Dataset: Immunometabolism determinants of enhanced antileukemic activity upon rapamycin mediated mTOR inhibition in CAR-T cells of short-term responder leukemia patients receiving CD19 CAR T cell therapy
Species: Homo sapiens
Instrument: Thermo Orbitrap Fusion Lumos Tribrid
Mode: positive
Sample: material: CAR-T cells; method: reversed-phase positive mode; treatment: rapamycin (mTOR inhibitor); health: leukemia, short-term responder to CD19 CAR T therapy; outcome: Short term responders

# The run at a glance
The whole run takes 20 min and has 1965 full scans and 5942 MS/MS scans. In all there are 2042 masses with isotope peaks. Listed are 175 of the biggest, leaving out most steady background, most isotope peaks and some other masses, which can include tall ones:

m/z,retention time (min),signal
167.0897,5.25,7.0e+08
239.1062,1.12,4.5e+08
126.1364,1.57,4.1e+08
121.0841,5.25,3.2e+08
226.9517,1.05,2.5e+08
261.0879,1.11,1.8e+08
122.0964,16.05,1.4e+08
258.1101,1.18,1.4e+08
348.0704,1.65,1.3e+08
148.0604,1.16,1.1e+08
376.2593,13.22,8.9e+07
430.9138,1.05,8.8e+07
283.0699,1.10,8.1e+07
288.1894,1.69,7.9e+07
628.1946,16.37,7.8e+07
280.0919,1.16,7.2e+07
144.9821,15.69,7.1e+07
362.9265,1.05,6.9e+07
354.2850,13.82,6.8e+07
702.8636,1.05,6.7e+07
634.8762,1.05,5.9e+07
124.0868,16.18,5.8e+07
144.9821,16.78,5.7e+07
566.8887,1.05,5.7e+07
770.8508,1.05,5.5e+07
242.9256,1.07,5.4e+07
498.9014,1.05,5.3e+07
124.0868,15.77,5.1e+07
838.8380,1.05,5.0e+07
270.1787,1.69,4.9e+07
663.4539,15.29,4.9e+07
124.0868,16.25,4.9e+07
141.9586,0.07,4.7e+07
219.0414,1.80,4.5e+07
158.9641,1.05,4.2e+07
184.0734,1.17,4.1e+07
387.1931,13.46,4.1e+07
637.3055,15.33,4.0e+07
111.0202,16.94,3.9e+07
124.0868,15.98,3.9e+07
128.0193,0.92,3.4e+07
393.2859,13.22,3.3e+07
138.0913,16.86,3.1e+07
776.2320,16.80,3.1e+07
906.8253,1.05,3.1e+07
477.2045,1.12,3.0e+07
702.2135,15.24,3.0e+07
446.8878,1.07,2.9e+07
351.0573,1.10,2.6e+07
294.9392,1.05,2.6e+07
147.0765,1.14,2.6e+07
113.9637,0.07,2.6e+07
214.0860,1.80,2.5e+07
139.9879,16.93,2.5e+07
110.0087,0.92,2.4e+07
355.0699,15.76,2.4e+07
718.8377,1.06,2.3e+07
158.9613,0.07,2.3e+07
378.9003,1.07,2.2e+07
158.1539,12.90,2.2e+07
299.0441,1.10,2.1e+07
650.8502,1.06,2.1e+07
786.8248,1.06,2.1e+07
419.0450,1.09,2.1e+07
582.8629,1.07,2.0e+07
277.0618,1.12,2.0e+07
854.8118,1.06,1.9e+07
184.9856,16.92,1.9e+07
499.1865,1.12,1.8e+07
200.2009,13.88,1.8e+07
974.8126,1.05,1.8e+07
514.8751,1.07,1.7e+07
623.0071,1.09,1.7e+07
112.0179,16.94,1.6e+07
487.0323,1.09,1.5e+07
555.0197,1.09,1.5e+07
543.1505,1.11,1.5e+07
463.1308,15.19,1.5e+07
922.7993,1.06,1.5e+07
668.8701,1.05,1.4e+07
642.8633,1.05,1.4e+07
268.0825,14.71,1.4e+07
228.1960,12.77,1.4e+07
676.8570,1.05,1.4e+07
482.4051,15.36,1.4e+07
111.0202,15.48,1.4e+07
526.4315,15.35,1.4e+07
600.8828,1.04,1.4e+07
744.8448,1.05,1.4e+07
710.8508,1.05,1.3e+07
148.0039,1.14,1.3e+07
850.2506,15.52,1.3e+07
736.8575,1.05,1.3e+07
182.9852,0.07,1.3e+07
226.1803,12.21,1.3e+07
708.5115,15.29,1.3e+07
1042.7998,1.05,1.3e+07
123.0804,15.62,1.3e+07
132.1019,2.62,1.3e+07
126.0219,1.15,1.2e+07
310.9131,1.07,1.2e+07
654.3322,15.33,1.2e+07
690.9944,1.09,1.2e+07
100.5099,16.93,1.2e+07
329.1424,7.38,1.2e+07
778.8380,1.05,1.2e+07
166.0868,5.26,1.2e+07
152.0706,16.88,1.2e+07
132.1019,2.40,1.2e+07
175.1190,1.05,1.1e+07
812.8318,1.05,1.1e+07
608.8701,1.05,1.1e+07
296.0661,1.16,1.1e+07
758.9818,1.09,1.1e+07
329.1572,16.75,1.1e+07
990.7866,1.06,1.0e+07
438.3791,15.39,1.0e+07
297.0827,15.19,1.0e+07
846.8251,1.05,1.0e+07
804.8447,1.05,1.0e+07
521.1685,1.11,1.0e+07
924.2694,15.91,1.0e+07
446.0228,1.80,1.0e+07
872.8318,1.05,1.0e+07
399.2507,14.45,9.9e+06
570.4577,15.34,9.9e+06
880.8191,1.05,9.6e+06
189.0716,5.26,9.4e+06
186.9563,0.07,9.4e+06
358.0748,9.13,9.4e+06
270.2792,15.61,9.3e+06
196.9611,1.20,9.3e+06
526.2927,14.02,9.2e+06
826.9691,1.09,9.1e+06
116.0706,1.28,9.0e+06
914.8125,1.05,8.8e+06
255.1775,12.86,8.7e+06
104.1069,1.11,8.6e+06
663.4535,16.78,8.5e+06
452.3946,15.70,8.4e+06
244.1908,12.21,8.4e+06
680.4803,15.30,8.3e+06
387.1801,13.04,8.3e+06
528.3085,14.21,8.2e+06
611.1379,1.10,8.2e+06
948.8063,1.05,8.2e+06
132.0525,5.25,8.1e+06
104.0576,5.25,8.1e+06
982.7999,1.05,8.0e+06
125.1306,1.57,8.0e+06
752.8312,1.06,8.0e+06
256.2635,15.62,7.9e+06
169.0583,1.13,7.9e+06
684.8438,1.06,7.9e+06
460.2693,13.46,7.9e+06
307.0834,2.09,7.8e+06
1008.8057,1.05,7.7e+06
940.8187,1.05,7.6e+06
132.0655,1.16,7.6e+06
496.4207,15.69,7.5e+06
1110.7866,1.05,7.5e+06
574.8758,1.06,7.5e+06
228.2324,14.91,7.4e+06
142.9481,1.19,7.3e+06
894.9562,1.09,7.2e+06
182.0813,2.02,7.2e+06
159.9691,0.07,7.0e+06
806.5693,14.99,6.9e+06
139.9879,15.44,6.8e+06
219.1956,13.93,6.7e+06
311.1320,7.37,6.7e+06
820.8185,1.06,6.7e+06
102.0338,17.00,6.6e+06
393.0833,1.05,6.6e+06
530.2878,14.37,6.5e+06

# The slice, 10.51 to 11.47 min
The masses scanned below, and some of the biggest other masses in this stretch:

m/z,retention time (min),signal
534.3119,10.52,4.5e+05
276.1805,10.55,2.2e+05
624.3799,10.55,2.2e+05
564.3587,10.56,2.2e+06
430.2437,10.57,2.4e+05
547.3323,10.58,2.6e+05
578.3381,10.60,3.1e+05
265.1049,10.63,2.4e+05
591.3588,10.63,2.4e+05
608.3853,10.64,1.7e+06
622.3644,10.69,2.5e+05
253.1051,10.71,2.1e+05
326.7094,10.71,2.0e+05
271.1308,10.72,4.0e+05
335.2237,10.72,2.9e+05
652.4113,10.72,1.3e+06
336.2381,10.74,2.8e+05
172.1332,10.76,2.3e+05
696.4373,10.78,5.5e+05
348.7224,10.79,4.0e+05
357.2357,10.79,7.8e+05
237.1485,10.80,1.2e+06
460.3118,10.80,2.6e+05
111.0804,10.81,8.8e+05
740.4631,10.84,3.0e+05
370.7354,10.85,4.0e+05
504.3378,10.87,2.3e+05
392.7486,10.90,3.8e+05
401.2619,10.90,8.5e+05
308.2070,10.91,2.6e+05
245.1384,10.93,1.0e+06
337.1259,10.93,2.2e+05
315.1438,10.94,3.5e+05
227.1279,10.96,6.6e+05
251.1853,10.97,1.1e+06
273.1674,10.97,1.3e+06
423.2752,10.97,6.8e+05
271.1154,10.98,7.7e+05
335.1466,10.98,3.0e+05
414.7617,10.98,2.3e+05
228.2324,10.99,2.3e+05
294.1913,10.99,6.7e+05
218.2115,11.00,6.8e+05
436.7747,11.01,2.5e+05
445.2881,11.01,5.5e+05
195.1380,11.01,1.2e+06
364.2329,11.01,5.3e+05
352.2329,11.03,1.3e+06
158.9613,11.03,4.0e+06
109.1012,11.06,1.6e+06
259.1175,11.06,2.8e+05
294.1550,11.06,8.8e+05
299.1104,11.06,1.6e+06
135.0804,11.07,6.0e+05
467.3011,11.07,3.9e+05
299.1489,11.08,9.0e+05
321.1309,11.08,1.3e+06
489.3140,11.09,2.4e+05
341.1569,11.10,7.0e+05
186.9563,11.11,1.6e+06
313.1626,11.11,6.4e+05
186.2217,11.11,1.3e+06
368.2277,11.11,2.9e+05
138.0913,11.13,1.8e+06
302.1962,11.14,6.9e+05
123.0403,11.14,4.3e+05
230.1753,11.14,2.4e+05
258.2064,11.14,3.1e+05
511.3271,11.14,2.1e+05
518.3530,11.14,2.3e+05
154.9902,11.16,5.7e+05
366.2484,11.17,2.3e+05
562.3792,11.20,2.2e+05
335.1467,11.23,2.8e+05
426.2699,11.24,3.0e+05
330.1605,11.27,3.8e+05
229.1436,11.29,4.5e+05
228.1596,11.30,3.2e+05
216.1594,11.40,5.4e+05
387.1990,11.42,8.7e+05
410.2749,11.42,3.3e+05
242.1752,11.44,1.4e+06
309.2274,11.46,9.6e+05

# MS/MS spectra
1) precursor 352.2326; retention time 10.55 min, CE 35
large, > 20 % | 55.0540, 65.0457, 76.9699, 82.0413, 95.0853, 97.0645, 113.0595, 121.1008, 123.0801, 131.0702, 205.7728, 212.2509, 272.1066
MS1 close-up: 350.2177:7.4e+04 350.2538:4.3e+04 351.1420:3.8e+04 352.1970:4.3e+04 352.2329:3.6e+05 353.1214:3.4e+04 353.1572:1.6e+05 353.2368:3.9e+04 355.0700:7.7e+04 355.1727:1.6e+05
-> Likely formula C16H30O7 ([M+NH4]+, ion C16H34NO7+). This scan alone may not settle the call.

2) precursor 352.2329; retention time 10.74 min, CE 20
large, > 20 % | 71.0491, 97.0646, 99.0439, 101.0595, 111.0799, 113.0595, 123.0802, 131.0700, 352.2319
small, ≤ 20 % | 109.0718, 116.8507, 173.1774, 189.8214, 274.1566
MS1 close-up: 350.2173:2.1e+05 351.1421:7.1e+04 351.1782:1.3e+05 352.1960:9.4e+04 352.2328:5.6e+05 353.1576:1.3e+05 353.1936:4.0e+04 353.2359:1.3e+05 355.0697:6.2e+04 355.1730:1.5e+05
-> Assigned ions: 113.0595 C6H9O2+, 101.0595 C5H9O2+, 99.0439 C5H7O2+, 97.0646 C6H9O+. Likely formula C16H30O7 ([M+NH4]+, ion C16H34NO7+).

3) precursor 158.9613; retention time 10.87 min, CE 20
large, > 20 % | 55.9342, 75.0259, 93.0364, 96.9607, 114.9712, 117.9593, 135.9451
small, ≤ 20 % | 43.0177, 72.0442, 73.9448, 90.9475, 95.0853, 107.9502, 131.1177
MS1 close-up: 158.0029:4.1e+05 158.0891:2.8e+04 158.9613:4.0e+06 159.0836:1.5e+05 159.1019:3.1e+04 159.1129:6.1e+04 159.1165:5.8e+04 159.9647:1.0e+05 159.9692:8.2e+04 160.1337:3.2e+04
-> Reads as salt cluster ion.

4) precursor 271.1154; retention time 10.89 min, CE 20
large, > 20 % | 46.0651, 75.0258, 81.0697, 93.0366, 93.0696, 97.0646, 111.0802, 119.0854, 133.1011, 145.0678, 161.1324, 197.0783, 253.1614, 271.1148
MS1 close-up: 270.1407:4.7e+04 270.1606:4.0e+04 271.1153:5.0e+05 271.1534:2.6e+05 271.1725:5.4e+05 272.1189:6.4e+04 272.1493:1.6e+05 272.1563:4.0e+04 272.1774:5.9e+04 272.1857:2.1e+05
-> Tentative composition C11H20NaO6+. The call may need more than this one scan. The spectrum may be mixed.

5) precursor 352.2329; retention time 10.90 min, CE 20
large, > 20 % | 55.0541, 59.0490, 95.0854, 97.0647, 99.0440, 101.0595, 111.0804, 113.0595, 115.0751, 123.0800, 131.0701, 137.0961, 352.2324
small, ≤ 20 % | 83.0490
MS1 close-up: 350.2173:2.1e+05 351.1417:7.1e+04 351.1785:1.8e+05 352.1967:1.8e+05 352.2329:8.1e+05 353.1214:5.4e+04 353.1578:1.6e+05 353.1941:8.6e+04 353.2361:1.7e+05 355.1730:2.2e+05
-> Fragment formulas: 113.0595 C6H9O2+, 101.0595 C5H9O2+, 97.0647 C6H9O+. Likely formula C16H30O7 ([M+NH4]+, ion C16H34NO7+).

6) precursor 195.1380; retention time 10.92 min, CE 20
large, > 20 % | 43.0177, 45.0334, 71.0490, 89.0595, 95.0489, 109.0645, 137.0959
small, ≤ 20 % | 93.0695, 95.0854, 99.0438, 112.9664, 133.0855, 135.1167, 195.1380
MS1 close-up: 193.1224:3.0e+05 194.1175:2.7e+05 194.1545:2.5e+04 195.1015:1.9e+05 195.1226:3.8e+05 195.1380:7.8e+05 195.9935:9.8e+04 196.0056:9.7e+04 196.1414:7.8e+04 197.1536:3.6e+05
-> Fragments: 137.0959 C9H13O+, 109.0645 C7H9O+, 95.0489 C6H7O+, 71.0490 C4H7O+, 45.0334 C2H5O+, 43.0177 C2H3O+. Likely formula C12H18O2 ([M+H]+, ion C12H19O2+).

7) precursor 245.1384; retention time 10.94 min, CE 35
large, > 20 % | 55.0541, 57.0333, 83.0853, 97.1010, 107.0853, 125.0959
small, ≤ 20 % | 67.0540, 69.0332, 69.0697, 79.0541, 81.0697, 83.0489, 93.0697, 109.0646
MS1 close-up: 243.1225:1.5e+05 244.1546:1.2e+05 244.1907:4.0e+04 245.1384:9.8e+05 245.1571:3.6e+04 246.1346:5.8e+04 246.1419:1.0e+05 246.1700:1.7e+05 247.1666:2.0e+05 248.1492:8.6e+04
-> Assigned ions: 125.0959 C8H13O+, 97.1010 C7H13+, 55.0541 C4H7+. Likely formula C12H20O5 ([M+H]+, ion C12H21O5+).

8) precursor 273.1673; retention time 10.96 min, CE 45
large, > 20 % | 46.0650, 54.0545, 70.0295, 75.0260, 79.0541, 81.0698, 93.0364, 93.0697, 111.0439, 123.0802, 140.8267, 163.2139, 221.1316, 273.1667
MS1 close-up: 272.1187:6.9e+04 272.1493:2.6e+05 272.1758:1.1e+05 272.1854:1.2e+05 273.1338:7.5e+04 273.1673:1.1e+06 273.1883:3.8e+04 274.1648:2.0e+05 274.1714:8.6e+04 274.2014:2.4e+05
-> The ion is C12H26NaO5+. This ion alone may not settle the call. Some main peaks are unassigned, so the spectrum may be mixed.

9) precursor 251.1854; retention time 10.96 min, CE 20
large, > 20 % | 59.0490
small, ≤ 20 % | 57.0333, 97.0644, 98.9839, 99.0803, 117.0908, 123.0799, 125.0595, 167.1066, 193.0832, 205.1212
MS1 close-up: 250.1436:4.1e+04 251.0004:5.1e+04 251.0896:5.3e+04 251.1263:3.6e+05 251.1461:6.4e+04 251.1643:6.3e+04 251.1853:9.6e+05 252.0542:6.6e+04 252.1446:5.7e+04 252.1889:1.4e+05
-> Peaks explained: 117.0908 C6H13O2+, 59.0490 C3H7O+, 57.0333 C3H5O+. [M+H]+ of C12H26O5; best candidate, uncertain: Tetrapropylene glycol, CC(O)COC(C)COC(C)COC(C)CO.
Structure candidates for C12H26O5 [M+H]+, most likely first:
Tetrapropylene glycol, CC(O)COC(C)COC(C)COC(C)CO 0.53
CC(O)COCC(C)OC(C)COCC(C)O 0.07
1-[2-[2-(2-hydroxypropoxy)propoxy]propoxy]propan-2-ol, CC(O)COCC(C)OCC(C)OCC(C)O 0.06
3-[3-[3-(3-hydroxypropoxy)propoxy]propoxy]propan-1-ol, OCCCOCCCOCCCOCCCO 0.04
other 0.30

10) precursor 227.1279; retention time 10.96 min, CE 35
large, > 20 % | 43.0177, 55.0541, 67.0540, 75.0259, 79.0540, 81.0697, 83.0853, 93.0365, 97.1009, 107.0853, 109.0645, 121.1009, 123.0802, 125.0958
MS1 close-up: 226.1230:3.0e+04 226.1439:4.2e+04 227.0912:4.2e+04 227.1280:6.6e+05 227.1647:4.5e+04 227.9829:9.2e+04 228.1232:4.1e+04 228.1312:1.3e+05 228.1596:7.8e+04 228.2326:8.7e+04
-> Peaks explained: 123.0802 C8H11O+, 107.0853 C8H11+, 97.1009 C7H13+, 79.0540 C6H7+, 55.0541 C4H7+, 43.0177 C2H3O+. Likely formula C12H18O4 ([M+H]+, ion C12H19O4+).
Structure candidates for C12H18O4 [M+H]+, most likely first:
(5-acetyloxy-2,5-dimethylhex-3-yn-2-yl) acetate, CC(=O)OC(C)(C)C#CC(C)(C)OC(C)=O 0.07
Pesthetoxin, CCCCCCC1OC(=O)C(C(C)=O)=C1O 0.07
3,4-diacetyl-3,4-dimethylhexane-2,5-dione, CC(=O)C(C)(C(C)=O)C(C)(C(C)=O)C(C)=O 0.05
CC(=O)OC(CC1C(C=O)C1(C)C)C(C)=O 0.03
other 0.78

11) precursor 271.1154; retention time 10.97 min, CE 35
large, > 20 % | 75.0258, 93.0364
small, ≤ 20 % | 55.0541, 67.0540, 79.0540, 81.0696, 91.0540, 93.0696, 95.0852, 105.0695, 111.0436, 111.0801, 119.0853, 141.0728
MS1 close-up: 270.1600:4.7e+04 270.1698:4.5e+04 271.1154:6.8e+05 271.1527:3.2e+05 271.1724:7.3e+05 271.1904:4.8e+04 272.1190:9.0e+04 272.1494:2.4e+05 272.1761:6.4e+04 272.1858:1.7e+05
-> Small ions: 111.0436 C6H7O2+, 95.0852 C7H11+, 93.0696 C7H9+, 81.0696 C6H9+, 79.0540 C6H7+. Formula candidates: C17H19OS+ 0.28. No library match. The spectrum may be mixed.

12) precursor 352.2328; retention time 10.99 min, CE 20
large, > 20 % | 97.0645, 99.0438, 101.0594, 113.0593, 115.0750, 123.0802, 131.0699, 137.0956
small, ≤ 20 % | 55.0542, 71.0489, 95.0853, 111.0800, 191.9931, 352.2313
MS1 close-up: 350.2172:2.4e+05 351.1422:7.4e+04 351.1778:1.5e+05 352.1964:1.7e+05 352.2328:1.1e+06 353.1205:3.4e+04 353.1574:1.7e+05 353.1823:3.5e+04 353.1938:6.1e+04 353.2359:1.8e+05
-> Fragments: 131.0699 C6H11O3+, 113.0593 C6H9O2+, 101.0594 C5H9O2+, 97.0645 C6H9O+. The ion is C16H34NO7+.

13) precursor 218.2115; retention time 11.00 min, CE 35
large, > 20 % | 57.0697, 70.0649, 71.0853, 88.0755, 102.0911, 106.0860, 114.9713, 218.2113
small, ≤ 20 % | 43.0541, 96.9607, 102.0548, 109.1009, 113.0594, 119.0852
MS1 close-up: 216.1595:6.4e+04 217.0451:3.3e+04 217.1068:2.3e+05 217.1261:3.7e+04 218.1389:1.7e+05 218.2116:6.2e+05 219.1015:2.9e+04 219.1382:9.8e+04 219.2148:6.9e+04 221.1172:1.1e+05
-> Fragment formulas: 106.0860 C4H12NO2+, 88.0755 C4H10NO+. [M+H]+ of C12H27NO2; best candidate, uncertain: 2-[2-hydroxyethyl(octyl)amino]ethanol, CCCCCCCCN(CCO)CCO. Class: Organonitrogen compounds.
Structure candidates, most likely first:
2-[2-hydroxyethyl(octyl)amino]ethanol, CCCCCCCCN(CCO)CCO as [M+H]+ 0.56
Dodecanoic acid, CCCCCCCCCCCC(=O)O as [M+NH4]+ 0.07
other 0.37

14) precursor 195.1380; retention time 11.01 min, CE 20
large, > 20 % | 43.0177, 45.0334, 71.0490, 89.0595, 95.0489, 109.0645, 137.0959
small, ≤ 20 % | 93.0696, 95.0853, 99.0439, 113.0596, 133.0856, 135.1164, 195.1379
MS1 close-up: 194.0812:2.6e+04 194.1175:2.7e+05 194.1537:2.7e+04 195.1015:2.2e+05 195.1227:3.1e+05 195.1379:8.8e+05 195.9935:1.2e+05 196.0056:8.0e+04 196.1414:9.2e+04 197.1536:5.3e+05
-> Fragment formulas: 95.0489 C6H7O+, 45.0334 C2H5O+. Likely formula C12H18O2 ([M+H]+, ion C12H19O2+).

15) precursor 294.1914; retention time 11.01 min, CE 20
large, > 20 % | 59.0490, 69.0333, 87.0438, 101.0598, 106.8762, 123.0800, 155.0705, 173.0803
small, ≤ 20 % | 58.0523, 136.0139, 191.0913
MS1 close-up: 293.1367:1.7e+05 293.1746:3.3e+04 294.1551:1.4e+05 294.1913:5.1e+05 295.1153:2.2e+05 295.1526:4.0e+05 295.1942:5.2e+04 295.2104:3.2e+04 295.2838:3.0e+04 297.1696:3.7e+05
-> Fragments: 155.0705 C8H11O3+, 87.0438 C4H7O2+, 69.0333 C4H5O+. Tentative composition C13H28NO6+.

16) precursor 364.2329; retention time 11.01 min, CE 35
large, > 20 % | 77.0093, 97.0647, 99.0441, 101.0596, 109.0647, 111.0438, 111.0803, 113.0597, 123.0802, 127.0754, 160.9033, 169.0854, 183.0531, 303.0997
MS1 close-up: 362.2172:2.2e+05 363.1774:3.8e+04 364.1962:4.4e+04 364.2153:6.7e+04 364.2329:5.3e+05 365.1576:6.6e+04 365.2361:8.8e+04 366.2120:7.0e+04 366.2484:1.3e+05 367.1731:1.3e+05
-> Fragment formulas: 123.0802 C8H11O+, 101.0596 C5H9O2+, 99.0441 C5H7O2+, 97.0647 C6H9O+. Tentative composition C17H34NO7+.

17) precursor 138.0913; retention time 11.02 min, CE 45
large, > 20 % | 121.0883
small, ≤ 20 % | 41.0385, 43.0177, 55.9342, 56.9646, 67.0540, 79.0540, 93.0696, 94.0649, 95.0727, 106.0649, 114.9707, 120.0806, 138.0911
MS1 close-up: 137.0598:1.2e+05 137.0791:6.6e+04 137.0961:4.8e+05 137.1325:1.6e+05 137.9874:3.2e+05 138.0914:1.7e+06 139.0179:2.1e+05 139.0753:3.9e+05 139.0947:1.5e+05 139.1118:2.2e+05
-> Assigned ions: 120.0806 C8H10N+, 106.0649 C7H8N+, 79.0540 C6H7+. The ion is C8H12NO+.
Structure candidates, most likely first:
2,4,6-Trimethylpyridine 1-oxide, Cc1cc(C)[n+]([O-])c(C)c1 as [M+H]+ 0.17
1-hydroxy-2,3,6-trimethylpyridin-1-ium, Cc1ccc(C)[n+](O)c1C as [M]+ 0.06
other 0.77

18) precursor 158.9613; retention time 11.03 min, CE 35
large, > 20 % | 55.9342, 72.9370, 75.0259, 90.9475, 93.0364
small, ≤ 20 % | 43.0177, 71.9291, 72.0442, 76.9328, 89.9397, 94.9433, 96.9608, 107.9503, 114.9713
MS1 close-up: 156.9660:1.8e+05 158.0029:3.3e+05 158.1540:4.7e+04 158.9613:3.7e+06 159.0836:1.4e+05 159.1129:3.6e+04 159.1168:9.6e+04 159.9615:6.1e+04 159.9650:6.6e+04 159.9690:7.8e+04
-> Reads as salt cluster ion.

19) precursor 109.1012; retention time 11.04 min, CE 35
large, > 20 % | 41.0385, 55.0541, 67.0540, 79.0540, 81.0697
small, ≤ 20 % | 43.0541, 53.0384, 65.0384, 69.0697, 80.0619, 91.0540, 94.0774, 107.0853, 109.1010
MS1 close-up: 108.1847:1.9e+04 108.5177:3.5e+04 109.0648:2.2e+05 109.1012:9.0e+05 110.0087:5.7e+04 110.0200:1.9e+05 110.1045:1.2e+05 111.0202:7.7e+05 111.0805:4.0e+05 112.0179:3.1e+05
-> Fragment formulas: 81.0697 C6H9+, 67.0540 C5H7+, 55.0541 C4H7+, 41.0385 C3H5+. The ion is C8H13+.

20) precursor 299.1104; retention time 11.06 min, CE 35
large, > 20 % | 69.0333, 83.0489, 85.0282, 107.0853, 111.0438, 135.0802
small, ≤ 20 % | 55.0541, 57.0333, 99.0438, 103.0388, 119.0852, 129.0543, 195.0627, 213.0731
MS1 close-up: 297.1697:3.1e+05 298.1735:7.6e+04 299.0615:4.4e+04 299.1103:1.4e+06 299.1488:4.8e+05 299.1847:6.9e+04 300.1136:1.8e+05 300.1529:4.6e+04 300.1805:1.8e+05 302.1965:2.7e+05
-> [M+Na]+ of C12H20O7; best candidate, uncertain: 3R-[3R-(3R-Hydroxybutyryloxy)-butyryloxy)buteric acid, CC(O)CC(=O)OC(C)CC(=O)OC(C)CC(=O)O. This ion alone may not settle the call.

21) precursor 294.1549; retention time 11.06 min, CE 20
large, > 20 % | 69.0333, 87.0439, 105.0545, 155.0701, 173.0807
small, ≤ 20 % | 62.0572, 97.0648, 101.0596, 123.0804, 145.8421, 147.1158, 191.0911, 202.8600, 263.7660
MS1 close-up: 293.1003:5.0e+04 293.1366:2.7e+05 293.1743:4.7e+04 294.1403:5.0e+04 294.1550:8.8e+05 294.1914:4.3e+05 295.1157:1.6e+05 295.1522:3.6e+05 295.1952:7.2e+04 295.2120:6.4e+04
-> Comes out with scan 20, and together they fit one molecule, C12H20O7, as [M+Na]+ there and [M+NH4]+ here. Assigned product ions: 191.0911 C8H15O5+, 173.0807 C8H13O4+, 155.0701 C8H11O3+, 105.0545 C4H9O3+, 87.0439 C4H7O2+, 69.0333 C4H5O+. [M+NH4]+ of C12H20O7, probably 3R-[3R-(3R-Hydroxybutyryloxy)-butyryloxy)buteric acid, CC(O)CC(=O)OC(C)CC(=O)OC(C)CC(=O)O.
Structure candidates for C12H20O7 [M+NH4]+, most likely first:
3R-[3R-(3R-Hydroxybutyryloxy)-butyryloxy)buteric acid, CC(O)CC(=O)OC(C)CC(=O)OC(C)CC(=O)O 0.70
2-[3-(4-hydroxybutanoyloxy)butanoyloxy]butanoic acid, CCC(OC(=O)CC(C)OC(=O)CCCO)C(=O)O 0.04
other 0.26

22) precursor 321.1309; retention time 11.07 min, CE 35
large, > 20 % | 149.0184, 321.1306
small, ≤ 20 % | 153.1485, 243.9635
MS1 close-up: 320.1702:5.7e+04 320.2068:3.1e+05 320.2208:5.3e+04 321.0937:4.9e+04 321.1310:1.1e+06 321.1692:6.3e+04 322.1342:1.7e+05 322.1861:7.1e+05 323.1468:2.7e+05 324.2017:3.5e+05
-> The ion is C15H22NaO6+. This ion alone may not settle the call. Some main peaks are unassigned, so the spectrum may be mixed.

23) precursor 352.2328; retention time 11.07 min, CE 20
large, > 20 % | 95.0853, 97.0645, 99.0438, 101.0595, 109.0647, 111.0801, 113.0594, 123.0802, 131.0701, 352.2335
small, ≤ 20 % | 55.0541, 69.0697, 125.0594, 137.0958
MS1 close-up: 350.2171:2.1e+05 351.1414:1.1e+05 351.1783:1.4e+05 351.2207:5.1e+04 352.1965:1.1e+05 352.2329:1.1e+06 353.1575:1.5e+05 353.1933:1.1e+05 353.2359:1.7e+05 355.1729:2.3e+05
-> Fragment formulas: 113.0594 C6H9O2+, 101.0595 C5H9O2+, 97.0645 C6H9O+. The ion is C16H34NO7+.

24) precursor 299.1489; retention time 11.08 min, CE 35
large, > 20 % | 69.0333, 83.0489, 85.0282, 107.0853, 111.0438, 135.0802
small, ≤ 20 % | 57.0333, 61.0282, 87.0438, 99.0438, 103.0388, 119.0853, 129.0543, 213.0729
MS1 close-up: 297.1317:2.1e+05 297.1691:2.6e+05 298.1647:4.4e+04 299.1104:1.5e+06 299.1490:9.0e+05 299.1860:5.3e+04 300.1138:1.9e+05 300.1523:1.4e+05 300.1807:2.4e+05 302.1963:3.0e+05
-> Assigned ions: 107.0853 C8H11+, 69.0333 C4H5O+. Likely formula C15H22O6 ([M+H]+, ion C15H23O6+).
Structure candidates for C15H22O6 [M+H]+, most likely first:
Cc1ccc(C2OCC(O)C(C(O)C(O)CO)O2)cc1C 0.14
Cc1ccc(C2OC(CO)C(O)C(C(O)CO)O2)cc1C 0.11
Cc1ccc(C2OCC(O)C(C(O)C(O)CO)O2)c(C)c1 0.05
other 0.70

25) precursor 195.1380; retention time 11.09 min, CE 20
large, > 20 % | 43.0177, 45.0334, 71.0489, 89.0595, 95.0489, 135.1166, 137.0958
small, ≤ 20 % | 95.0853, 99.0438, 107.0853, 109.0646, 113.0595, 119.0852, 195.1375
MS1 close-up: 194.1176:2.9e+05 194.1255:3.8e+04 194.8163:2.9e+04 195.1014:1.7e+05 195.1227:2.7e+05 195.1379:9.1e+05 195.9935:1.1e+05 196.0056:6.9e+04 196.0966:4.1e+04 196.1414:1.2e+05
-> Fragment formulas: 137.0958 C9H13O+, 95.0489 C6H7O+, 71.0489 C4H7O+, 45.0334 C2H5O+. The ion is C12H19O2+.

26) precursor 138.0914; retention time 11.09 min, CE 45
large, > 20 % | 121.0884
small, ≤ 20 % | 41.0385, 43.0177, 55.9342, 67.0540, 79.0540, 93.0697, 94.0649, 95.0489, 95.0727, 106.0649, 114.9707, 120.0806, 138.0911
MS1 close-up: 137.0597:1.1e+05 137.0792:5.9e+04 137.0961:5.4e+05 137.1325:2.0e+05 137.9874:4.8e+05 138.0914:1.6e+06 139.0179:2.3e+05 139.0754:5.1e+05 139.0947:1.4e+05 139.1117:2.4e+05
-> Peaks explained: 120.0806 C8H10N+, 106.0649 C7H8N+, 94.0649 C6H8N+, 79.0540 C6H7+. The ion is C8H12NO+.
Structure candidates, most likely first:
2,4,6-Trimethylpyridine 1-oxide, Cc1cc(C)[n+]([O-])c(C)c1 as [M+H]+ 0.17
1-hydroxy-2,3,6-trimethylpyridin-1-ium, Cc1ccc(C)[n+](O)c1C as [M]+ 0.06
other 0.77

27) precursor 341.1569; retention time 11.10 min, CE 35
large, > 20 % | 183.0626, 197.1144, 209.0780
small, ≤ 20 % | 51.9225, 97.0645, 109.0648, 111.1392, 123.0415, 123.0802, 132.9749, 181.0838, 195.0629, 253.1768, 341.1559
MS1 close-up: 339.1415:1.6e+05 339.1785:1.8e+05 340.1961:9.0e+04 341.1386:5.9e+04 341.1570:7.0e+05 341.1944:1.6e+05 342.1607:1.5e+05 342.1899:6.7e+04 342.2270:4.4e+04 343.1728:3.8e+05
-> Likely formula C15H26O7 ([M+Na]+, ion C15H26NaO7+). This scan alone may not settle the call.

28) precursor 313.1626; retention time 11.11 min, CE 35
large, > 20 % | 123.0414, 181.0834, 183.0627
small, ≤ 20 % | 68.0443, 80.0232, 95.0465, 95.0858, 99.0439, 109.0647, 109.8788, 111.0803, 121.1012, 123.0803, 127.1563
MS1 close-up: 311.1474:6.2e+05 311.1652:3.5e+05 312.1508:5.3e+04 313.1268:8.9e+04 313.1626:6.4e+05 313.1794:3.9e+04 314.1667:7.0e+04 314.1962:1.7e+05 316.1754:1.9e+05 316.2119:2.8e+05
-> Likely formula C14H26O6 ([M+Na]+, ion C14H26NaO6+). This scan alone may not settle the call.

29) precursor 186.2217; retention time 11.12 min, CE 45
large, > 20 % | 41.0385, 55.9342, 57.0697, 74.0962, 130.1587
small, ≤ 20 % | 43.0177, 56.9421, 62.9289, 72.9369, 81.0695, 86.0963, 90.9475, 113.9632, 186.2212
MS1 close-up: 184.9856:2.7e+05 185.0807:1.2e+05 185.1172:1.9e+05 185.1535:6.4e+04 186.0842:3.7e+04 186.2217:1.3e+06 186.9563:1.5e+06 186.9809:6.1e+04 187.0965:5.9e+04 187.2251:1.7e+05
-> Fragments: 130.1587 C8H20N+, 74.0962 C4H12N+, 57.0697 C4H9+, 41.0385 C3H5+. The ion is C12H28N+.

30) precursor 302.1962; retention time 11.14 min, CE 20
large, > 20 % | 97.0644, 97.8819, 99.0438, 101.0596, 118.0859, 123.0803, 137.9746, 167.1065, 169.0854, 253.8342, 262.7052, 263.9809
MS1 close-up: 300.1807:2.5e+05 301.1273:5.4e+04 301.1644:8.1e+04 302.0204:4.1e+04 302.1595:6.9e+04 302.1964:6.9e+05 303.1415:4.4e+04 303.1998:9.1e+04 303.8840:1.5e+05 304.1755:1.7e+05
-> Fragments: 169.0854 C9H13O3+, 101.0596 C5H9O2+. Tentative composition C15H28NO5+.

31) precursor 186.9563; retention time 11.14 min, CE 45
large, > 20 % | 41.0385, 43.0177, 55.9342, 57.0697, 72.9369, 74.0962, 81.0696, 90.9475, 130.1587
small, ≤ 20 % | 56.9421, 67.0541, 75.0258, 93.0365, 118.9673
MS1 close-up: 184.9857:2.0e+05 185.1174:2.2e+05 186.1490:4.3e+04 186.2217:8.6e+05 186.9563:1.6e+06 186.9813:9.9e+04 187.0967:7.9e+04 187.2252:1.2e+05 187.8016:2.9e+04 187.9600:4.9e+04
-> Probably not a sample metabolite as such: iron adduct ion, FeC4H5NO4+.

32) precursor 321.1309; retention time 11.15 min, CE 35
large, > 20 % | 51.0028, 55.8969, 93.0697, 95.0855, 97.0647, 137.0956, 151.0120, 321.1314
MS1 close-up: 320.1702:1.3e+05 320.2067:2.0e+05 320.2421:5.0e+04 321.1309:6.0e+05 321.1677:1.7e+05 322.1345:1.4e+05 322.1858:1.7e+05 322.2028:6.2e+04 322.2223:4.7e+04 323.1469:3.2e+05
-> Likely formula C15H22O6 ([M+Na]+, ion C15H22NaO6+). This ion alone may not settle the call.

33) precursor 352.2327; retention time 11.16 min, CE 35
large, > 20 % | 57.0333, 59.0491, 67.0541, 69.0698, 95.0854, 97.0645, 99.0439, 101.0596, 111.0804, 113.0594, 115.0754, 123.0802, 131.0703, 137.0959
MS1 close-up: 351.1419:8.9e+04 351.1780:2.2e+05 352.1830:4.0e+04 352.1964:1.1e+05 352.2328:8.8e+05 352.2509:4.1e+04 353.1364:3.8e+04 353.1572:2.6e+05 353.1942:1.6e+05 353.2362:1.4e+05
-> Fragments: 113.0594 C6H9O2+, 97.0645 C6H9O+, 95.0854 C7H11+. Likely formula C16H30O7 ([M+NH4]+, ion C16H34NO7+).

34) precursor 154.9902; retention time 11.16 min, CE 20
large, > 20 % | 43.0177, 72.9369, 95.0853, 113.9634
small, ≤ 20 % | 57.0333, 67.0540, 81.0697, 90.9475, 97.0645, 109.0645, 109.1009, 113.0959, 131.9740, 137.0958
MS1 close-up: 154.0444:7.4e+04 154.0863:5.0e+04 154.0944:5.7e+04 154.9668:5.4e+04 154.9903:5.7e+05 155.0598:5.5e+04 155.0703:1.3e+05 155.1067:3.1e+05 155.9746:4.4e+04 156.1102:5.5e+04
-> Small ions: 43.0177 C2H3O+. No formula scored well. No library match.

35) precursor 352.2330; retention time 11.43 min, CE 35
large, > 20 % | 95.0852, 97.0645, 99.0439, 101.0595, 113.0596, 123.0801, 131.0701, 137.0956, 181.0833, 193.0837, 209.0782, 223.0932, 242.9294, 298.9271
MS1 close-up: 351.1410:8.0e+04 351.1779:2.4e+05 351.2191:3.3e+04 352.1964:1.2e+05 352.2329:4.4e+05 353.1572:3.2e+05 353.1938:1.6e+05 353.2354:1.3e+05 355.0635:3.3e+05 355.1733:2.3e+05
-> The ion is C16H34NO7+. This scan alone may not settle the call.

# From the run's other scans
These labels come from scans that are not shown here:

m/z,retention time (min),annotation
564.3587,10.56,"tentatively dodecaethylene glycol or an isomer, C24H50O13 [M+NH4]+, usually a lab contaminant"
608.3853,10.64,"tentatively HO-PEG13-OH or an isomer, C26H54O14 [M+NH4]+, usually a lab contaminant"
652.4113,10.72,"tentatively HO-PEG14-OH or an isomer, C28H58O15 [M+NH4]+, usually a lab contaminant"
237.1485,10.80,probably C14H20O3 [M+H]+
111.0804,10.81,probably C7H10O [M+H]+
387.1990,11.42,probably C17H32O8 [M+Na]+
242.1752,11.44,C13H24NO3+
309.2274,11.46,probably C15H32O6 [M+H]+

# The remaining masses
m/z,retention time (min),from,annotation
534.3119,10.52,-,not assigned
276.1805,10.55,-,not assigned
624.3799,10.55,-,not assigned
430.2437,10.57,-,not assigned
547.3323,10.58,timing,"probably [M+H]+ of the molecule that gives 564.3587 (tentatively dodecaethylene glycol or an isomer), usually a lab contaminant"
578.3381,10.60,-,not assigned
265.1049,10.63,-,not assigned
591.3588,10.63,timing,"probably [M+H]+ of the molecule that gives 608.3853 (tentatively HO-PEG13-OH or an isomer), usually a lab contaminant"
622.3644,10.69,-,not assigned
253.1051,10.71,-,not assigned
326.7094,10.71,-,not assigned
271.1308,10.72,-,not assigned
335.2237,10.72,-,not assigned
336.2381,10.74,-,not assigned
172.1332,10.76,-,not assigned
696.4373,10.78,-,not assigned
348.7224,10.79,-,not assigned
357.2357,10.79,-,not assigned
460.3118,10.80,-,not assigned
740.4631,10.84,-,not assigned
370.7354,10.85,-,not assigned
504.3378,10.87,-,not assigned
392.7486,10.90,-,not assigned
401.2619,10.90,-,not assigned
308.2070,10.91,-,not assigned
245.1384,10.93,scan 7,probably C12H20O5 [M+H]+
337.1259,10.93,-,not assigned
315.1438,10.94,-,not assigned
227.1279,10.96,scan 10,probably C12H18O4 [M+H]+
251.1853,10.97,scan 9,"tentatively Tetrapropylene glycol, C12H26O5 [M+H]+, usually a lab contaminant"
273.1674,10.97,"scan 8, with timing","probably [M+Na]+ of the molecule that gives 251.1853 (tentatively Tetrapropylene glycol), usually a lab contaminant"
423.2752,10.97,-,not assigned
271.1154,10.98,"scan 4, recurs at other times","tentatively C11H20NaO6+ (the spectrum may be mixed) (perhaps background, or a peak's tail)"
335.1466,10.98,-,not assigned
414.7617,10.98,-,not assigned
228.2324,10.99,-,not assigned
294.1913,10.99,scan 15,tentatively C13H28NO6+
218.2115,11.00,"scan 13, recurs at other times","tentatively 2-[2-hydroxyethyl(octyl)amino]ethanol, C12H27NO2 [M+H]+, usually a lab contaminant (perhaps background, or a peak's tail)"
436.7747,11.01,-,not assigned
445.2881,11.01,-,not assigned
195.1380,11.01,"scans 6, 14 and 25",probably C12H18O2 [M+H]+
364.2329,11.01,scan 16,tentatively C17H34NO7+
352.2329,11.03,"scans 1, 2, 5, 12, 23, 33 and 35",probably C16H30O7 [M+NH4]+
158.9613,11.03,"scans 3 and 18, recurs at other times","probably a salt cluster ion (perhaps background, or a peak's tail)"
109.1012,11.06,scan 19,C8H13+
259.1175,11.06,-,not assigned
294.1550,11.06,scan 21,"likely 3R-[3R-(3R-Hydroxybutyryloxy)-butyryloxy)buteric acid, C12H20O7 [M+NH4]+"
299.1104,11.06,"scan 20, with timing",probably [M+Na]+ of the molecule that gives 294.1550 (C12H20O7)
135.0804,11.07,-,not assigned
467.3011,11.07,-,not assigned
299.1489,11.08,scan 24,probably C15H22O6 [M+H]+
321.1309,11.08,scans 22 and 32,probably C15H22O6 [M+Na]+
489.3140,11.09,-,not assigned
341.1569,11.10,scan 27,probably C15H26O7 [M+Na]+
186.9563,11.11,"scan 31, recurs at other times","probably an iron adduct ion (perhaps background, or a peak's tail)"
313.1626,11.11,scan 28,probably C14H26O6 [M+Na]+
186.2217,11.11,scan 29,C12H28N+
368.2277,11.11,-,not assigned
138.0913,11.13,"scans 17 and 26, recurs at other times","C8H12NO+ (perhaps background, or a peak's tail)"
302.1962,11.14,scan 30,tentatively C15H28NO5+
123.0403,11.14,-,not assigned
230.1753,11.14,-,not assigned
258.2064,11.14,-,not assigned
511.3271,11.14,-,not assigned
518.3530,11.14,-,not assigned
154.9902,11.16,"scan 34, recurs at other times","not assigned (perhaps background, or a peak's tail)"
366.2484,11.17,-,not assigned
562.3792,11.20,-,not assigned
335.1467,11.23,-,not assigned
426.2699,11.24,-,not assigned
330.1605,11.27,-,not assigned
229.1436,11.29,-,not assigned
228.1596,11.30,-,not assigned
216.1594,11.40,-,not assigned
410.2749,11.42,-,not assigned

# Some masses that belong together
- At 10.56 min, 2 masses probably come from one molecule, tentatively dodecaethylene glycol or an isomer (C24H50O13), usually a lab contaminant: 564.3587 [M+NH4]+ and 547.3323 [M+H]+.
- At 10.64 min, 2 masses probably come from one molecule, tentatively HO-PEG13-OH or an isomer (C26H54O14), usually a lab contaminant: 608.3853 [M+NH4]+ and 591.3588 [M+H]+.
- At 10.97 min, 2 masses probably come from one molecule, tentatively Tetrapropylene glycol (C12H26O5), usually a lab contaminant: 251.1853 [M+H]+ and 273.1674 [M+Na]+.
- At 11.06 min, 2 masses probably come from one molecule, likely 3R-[3R-(3R-Hydroxybutyryloxy)-butyryloxy)buteric acid (C12H20O7): 294.1550 [M+NH4]+ and 299.1104 [M+Na]+.